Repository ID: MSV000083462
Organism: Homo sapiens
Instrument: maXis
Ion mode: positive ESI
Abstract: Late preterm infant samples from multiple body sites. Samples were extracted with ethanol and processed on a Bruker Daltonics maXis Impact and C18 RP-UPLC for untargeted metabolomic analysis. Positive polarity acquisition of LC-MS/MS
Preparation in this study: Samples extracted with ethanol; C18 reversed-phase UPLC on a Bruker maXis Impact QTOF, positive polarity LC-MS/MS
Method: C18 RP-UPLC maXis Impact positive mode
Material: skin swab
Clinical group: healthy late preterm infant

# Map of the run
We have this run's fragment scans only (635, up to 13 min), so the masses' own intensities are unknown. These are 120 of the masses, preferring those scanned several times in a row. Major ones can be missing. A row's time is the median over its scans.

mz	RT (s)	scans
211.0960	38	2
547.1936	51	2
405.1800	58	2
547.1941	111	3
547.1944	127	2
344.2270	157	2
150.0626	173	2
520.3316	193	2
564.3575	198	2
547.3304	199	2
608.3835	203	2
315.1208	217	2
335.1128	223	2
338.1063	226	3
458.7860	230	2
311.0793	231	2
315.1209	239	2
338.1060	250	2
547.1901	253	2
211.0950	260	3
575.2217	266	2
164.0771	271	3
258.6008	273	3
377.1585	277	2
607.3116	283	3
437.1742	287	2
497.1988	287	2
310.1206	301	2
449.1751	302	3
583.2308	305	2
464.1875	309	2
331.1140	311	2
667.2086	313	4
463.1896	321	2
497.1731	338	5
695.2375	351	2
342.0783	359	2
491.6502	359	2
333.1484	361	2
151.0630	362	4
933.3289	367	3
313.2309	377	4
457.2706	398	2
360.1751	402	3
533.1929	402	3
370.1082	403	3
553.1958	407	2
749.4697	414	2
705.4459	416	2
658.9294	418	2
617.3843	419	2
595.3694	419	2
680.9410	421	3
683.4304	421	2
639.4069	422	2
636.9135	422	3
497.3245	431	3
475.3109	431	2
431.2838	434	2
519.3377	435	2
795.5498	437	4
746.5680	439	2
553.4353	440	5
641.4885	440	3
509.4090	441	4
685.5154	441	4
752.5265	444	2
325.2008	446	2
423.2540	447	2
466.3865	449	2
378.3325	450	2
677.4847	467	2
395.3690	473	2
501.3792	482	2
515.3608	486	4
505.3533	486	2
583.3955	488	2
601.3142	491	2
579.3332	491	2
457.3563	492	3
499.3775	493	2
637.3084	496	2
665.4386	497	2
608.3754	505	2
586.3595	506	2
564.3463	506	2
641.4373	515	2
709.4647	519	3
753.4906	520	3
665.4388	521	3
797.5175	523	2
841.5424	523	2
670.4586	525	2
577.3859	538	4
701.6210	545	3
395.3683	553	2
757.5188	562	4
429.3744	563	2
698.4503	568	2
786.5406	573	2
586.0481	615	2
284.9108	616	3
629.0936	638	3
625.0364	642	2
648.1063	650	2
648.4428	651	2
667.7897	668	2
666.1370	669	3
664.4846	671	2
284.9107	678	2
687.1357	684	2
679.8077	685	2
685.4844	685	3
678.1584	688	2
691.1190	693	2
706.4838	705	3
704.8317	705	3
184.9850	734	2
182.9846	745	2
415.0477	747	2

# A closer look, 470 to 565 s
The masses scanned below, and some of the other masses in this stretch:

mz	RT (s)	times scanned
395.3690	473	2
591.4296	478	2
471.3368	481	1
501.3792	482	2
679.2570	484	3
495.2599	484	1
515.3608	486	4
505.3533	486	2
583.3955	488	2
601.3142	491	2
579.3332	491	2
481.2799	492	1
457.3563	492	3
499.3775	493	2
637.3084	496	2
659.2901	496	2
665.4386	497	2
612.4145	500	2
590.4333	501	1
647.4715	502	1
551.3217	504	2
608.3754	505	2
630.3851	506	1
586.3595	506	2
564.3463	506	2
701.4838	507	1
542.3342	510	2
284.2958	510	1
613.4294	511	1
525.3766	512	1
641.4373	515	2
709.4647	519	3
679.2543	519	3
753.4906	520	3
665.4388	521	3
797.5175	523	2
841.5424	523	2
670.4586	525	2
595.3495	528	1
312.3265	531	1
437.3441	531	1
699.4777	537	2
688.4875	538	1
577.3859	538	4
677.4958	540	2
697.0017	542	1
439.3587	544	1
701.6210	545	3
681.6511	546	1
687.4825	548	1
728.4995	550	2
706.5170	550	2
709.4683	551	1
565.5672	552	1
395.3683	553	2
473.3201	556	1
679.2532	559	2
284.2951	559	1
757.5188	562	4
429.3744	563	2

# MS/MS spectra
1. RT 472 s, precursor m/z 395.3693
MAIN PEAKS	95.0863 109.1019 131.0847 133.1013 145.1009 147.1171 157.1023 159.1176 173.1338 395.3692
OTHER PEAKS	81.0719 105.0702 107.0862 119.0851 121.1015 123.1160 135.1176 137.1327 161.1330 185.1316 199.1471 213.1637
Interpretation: Tentative composition C29H47+.
Assigned peaks: m/z 81.0719 C6H9+; m/z 95.0863 C7H11+; m/z 105.0702 C8H9+; m/z 107.0862 C8H11+; m/z 109.1019 C8H13+; m/z 119.0851 C9H11+; m/z 121.1015 C9H13+; m/z 123.1160 C9H15+; m/z 131.0847 C10H11+; m/z 133.1013 C10H13+; m/z 135.1176 C10H15+; m/z 137.1327 C10H17+; m/z 145.1009 C11H13+; m/z 147.1171 C11H15+; m/z 157.1023 C12H13+; m/z 159.1176 C12H15+; m/z 161.1330 C12H17+; m/z 173.1338 C13H17+; m/z 185.1316 C14H17+; m/z 199.1471 C15H19+ loss of C14H28; m/z 213.1637 C16H21+ loss of C13H26; m/z 395.3692 C29H47+ (precursor)
Structure candidates, most likely first: Ikshusterol, CCC(CCC(C)C1CCC2C3C(O)C=C4CC(O)CCC4(C)C3CCC12C)C(C)C as [M+H-2H2O]+ (19%); Stigmast-4-ene-3,6-diol, CCC(CCC(C)C1CCC2C3CC(O)C4=CC(O)CCC4(C)C3CCC12C)C(C)C as [M+H-2H2O]+ (4%); CCC(CCC(C)C1CCC2C3C=CC4=CC=CCC4(C)C3CCC12C)C(C)C as [M+H]+ (4%); something else (73%)

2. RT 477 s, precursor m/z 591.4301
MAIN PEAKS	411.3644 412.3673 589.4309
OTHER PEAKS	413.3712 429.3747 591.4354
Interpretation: Ion formula C35H59O7+; adduct and structure open. A better scan would help confirm this.

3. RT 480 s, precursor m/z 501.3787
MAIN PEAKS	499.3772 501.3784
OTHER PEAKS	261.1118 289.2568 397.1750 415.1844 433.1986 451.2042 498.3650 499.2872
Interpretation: Tentative composition C26H54NaO7+. This ion alone may not settle the call.

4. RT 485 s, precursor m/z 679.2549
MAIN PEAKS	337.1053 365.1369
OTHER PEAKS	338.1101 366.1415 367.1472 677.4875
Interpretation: Formula candidates: C40H39O10+ 0.18. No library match.

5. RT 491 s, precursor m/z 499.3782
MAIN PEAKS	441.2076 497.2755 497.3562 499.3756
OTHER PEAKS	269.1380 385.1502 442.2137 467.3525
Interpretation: Tentative composition C32H51O4+. A better scan would help confirm this. Some main peaks are unassigned, so the spectrum may be mixed.

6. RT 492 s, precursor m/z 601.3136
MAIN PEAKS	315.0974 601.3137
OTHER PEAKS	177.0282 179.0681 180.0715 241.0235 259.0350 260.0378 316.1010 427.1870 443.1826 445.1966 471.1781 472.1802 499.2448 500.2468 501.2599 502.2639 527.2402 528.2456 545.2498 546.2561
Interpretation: C28H51NaO10P+; most likely C28H51O10P as [M+Na]+. No structure assigned. A better scan would help confirm this.
Assigned peaks: m/z 177.0282 C4H11NaO4P+; m/z 179.0681 C8H12NaO3+; m/z 427.1870 C19H33NaO7P+ loss of C9H18O3; m/z 443.1826 C19H33NaO8P+ loss of C9H18O2; m/z 471.1781 C20H33NaO9P+ loss of C8H18O; m/z 527.2402 C24H41NaO9P+ loss of C4H10O; m/z 545.2498 C24H43NaO10P+ loss of C4H8; m/z 601.3137 C28H51NaO10P+ (precursor)

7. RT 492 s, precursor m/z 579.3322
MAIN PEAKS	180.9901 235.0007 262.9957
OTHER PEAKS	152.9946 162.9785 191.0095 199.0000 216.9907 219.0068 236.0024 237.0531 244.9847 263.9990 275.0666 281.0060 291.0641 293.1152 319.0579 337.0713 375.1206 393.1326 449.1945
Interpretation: Elutes with scan 6, and together they fit one molecule, C28H51O10P, as [M+Na]+ there and [M+H]+ here. So this ion is probably C28H52O10P+.
Assigned peaks: m/z 152.9946 C3H6O5P+; m/z 162.9785 C4H4O5P+; m/z 180.9901 C4H6O6P+; m/z 199.0000 C4H8O7P+; m/z 216.9907 C7H6O6P+; m/z 244.9847 C8H6O7P+; m/z 393.1326 C16H26O9P+ loss of C12H26O; m/z 449.1945 C20H34O9P+ loss of C8H18O
Structure candidates for C28H51O10P [M+H]+, most likely first: CCCCOC(=O)CC(C(=O)OCCCC)P(=O)(OCCCC)C(CC(=O)OCCCC)C(=O)OCCCC (in silico) (13%); something else (87%)

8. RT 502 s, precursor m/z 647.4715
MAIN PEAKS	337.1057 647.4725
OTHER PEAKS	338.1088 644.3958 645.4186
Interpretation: Formula candidates: C33H68NaO10+ 0.08. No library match.

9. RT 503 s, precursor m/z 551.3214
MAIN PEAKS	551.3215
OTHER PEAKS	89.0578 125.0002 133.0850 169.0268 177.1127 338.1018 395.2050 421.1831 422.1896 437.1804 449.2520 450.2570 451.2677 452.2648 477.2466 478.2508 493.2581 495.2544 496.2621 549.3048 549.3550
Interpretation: Tentative composition C28H48NaO9+. This ion alone may not settle the call.
Assigned peaks: m/z 133.0850 C6H13O3+; m/z 177.1127 C8H17O4+; m/z 421.1831 C20H30NaO8+ loss of C8H18O; m/z 437.1804 C20H30NaO9+ loss of C8H18; m/z 477.2466 C24H38NaO8+ loss of C4H10O; m/z 495.2544 C24H40NaO9+ loss of C4H8; m/z 551.3215 C28H48NaO9+ (precursor)

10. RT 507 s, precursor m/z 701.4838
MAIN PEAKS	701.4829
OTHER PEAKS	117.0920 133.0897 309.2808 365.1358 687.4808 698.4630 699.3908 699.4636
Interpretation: Tentative composition C36H70NaO11+. A better scan would help confirm this.

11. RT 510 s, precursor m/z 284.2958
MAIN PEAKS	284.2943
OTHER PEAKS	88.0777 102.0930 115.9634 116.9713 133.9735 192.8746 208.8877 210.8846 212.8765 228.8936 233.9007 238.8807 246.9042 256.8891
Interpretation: Reads as inorganic or metal-containing ion.

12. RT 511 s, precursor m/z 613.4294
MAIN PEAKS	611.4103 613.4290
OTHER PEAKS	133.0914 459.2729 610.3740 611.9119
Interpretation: Ion formula C32H62NaO9+; adduct and structure open. This ion alone may not settle the call.

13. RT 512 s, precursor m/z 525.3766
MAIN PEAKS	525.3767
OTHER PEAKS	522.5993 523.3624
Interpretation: Tentative composition C28H54NaO7+. A better scan would help confirm this.

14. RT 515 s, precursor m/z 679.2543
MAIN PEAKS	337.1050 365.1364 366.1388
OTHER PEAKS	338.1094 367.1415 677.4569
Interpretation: Formula candidates: C33H43O15+ 0.11. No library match.

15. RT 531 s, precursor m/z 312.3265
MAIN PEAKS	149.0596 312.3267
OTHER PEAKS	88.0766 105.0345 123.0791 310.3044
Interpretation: Ion formula C20H42NO+; adduct and structure open. A better scan would help confirm this.

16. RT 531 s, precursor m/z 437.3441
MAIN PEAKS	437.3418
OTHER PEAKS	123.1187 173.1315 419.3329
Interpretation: Tentative composition C30H45O2+.
Assigned peaks: m/z 123.1187 C9H15+; m/z 173.1315 C13H17+; m/z 419.3329 C30H43O+ loss of H2O; m/z 437.3418 C30H45O2+ (precursor)

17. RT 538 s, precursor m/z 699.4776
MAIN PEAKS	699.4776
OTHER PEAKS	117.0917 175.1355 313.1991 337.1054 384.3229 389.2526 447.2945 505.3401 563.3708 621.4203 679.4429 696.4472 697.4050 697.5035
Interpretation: Tentative composition C38H69NO8P+. The selected precursor is its M+1 isotope peak.

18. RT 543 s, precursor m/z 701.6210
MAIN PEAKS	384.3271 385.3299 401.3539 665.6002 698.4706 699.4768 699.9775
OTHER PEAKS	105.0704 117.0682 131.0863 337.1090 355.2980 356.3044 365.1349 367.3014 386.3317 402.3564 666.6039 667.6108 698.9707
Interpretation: Tentative composition C44H81N2O4+.

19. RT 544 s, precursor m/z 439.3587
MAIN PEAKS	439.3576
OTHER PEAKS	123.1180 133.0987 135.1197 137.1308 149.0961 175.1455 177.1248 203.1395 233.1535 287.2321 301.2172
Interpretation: Tentative composition C30H47O2+.
Assigned peaks: m/z 123.1180 C9H15+; m/z 137.1308 C10H17+; m/z 149.0961 C10H13O+; m/z 233.1535 C15H21O2+; m/z 301.2172 C20H29O2+ loss of C10H18; m/z 439.3576 C30H47O2+ (precursor)
Structure candidates for C30H46O2 [M+H]+, most likely first: CC1CCC2(C)CCC3(C)C(=CC(=O)C4C5(C)CCC(=O)C(C)(C)C5CCC43C)C2C1C (23%); Olean-12-ene-3,11-dione, CC1(C)CCC2(C)CCC3(C)C(=CC(=O)C4C5(C)CCC(=O)C(C)(C)C5CCC43C)C2C1 (8%); something else (69%)

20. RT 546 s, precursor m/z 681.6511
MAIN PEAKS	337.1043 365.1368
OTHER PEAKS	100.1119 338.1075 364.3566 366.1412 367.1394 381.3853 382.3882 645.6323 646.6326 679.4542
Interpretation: Ion formula C42H85N2O4+; adduct and structure open. A better scan would help confirm this. Some main peaks are unassigned, so the spectrum may be mixed.

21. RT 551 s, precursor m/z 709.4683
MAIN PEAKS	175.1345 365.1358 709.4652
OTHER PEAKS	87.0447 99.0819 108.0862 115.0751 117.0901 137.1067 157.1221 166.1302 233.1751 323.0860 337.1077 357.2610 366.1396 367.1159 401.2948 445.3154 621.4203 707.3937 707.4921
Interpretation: Low-mass fragments fit 87.0447 C4H7O2+. Formula candidates: C43H65O8+ 0.14. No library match.

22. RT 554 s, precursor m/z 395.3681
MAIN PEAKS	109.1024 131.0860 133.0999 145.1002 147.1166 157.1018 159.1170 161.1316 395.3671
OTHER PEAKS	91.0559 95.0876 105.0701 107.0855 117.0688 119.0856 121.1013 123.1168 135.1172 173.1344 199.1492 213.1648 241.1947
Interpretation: C29H47+; most likely C29H50O2 as [M+H-2H2O]+. No structure assigned.
Assigned peaks: m/z 91.0559 C7H7+; m/z 105.0701 C8H9+; m/z 107.0855 C8H11+; m/z 109.1024 C8H13+; m/z 117.0688 C9H9+; m/z 119.0856 C9H11+; m/z 121.1013 C9H13+; m/z 123.1168 C9H15+; m/z 131.0860 C10H11+; m/z 133.0999 C10H13+; m/z 135.1172 C10H15+; m/z 145.1002 C11H13+; m/z 147.1166 C11H15+; m/z 157.1018 C12H13+; m/z 159.1170 C12H15+; m/z 161.1316 C12H17+; m/z 173.1344 C13H17+; m/z 199.1492 C15H19+ loss of C14H28; m/z 213.1648 C16H21+ loss of C13H26; m/z 241.1947 C18H25+ loss of C11H22; m/z 395.3671 C29H47+ (precursor)

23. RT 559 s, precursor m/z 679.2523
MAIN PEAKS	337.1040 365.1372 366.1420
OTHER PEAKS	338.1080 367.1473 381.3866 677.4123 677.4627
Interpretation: Formula candidates: C40H39O10+ 0.30. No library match.

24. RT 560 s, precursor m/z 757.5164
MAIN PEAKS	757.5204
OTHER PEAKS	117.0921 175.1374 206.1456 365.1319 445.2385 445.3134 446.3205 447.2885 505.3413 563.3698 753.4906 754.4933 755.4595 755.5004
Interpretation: Tentative composition C43H75NaO7P+. This ion alone may not settle the call.

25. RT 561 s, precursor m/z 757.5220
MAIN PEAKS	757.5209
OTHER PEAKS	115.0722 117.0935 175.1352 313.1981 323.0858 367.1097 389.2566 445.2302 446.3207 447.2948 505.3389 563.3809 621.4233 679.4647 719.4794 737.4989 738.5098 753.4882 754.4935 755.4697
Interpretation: Tentative composition C43H75NaO7P+. This ion alone may not settle the call.

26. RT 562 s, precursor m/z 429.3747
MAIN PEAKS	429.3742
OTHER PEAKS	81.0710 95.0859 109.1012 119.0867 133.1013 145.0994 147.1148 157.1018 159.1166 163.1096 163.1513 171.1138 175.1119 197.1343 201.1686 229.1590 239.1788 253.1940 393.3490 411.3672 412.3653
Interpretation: Ion formula C29H49O2+; adduct and structure open.
Assigned peaks: m/z 81.0710 C6H9+; m/z 95.0859 C7H11+; m/z 109.1012 C8H13+; m/z 119.0867 C9H11+; m/z 133.1013 C10H13+; m/z 157.1018 C12H13+; m/z 159.1166 C12H15+; m/z 175.1119 C12H15O+; m/z 197.1343 C15H17+; m/z 229.1590 C16H21O+; m/z 393.3490 C29H45+ loss of 2 H2O; m/z 411.3672 C29H47O+ loss of H2O; m/z 429.3742 C29H49O2+ (precursor)

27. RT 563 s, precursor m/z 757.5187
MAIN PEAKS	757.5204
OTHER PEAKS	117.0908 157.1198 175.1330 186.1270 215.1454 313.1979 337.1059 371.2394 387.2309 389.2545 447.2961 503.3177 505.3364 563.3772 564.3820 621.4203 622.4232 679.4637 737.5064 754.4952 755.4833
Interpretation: Tentative composition C42H75N2NaO6P+. This ion alone may not settle the call.
Assigned peaks: m/z 117.0908 C6H13O2+; m/z 175.1330 C9H19O3+; m/z 215.1454 C15H19O+; m/z 757.5204 C42H75N2NaO6P+ (precursor)

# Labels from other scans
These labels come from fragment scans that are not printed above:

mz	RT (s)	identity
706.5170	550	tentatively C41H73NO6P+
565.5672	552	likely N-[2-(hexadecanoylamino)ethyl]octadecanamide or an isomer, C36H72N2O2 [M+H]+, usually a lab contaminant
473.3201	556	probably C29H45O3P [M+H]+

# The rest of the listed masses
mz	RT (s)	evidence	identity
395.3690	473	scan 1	tentatively C29H47+
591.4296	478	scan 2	probably C35H59O7+
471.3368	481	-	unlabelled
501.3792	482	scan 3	tentatively C26H54NaO7+
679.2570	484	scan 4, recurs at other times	unlabelled (perhaps background, or a peak's tail)
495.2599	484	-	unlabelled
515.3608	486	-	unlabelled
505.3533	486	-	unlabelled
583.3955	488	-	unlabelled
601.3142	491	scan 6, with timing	probably [M+Na]+ of the molecule that gives 579.3332 (C28H51O10P)
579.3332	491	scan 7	probably C28H51O10P [M+H]+
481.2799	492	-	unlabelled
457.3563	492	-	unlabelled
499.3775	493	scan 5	tentatively C32H51O4+ (the spectrum may be mixed)
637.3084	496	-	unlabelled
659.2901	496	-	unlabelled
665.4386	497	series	probably an ethoxylated polymer, one of a series 44.026 Da apart in neutral mass
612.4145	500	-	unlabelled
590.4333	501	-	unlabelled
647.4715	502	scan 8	unlabelled
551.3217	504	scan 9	tentatively C28H48NaO9+
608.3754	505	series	probably an ethoxylated polymer, one of a series 44.026 Da apart in neutral mass
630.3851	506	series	probably an ethoxylated polymer, one of a series 44.026 Da apart in neutral mass
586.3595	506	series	probably an ethoxylated polymer, one of a series 44.026 Da apart in neutral mass
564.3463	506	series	probably an ethoxylated polymer, one of a series 44.026 Da apart in neutral mass
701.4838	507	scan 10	tentatively C36H70NaO11+
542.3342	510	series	probably an ethoxylated polymer, one of a series 44.026 Da apart in neutral mass
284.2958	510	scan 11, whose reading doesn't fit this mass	unlabelled
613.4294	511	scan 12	probably C32H62NaO9+
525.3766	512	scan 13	tentatively C28H54NaO7+
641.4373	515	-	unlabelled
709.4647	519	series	probably an ethoxylated polymer, one of a series 44.026 Da apart in neutral mass
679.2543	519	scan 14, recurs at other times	unlabelled (perhaps background, or a peak's tail)
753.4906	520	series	probably an ethoxylated polymer, one of a series 44.026 Da apart in neutral mass
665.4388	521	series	probably an ethoxylated polymer, one of a series 44.026 Da apart in neutral mass
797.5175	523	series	probably an ethoxylated polymer, one of a series 44.026 Da apart in neutral mass
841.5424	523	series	probably an ethoxylated polymer, one of a series 44.026 Da apart in neutral mass
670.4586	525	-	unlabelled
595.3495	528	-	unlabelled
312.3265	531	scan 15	probably C20H42NO+
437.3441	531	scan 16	tentatively C30H45O2+
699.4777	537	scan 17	perhaps an isotope peak of C38H69NO8P+
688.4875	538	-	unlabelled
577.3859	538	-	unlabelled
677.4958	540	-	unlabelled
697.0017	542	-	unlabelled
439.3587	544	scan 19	tentatively C30H47O2+
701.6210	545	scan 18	tentatively C44H81N2O4+
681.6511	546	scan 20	probably C42H85N2O4+ (the spectrum may be mixed)
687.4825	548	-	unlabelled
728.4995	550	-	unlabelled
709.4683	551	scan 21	unlabelled
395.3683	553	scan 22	probably C29H50O2 [M+H-2H2O]+
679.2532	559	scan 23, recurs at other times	unlabelled (perhaps background, or a peak's tail)
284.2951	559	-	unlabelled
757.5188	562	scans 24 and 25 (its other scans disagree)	tentatively C43H75NaO7P+
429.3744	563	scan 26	C29H49O2+

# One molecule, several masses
- At 491 s, 2 masses probably come from one molecule, C28H51O10P: 579.3332 [M+H]+ and 601.3142 [M+Na]+.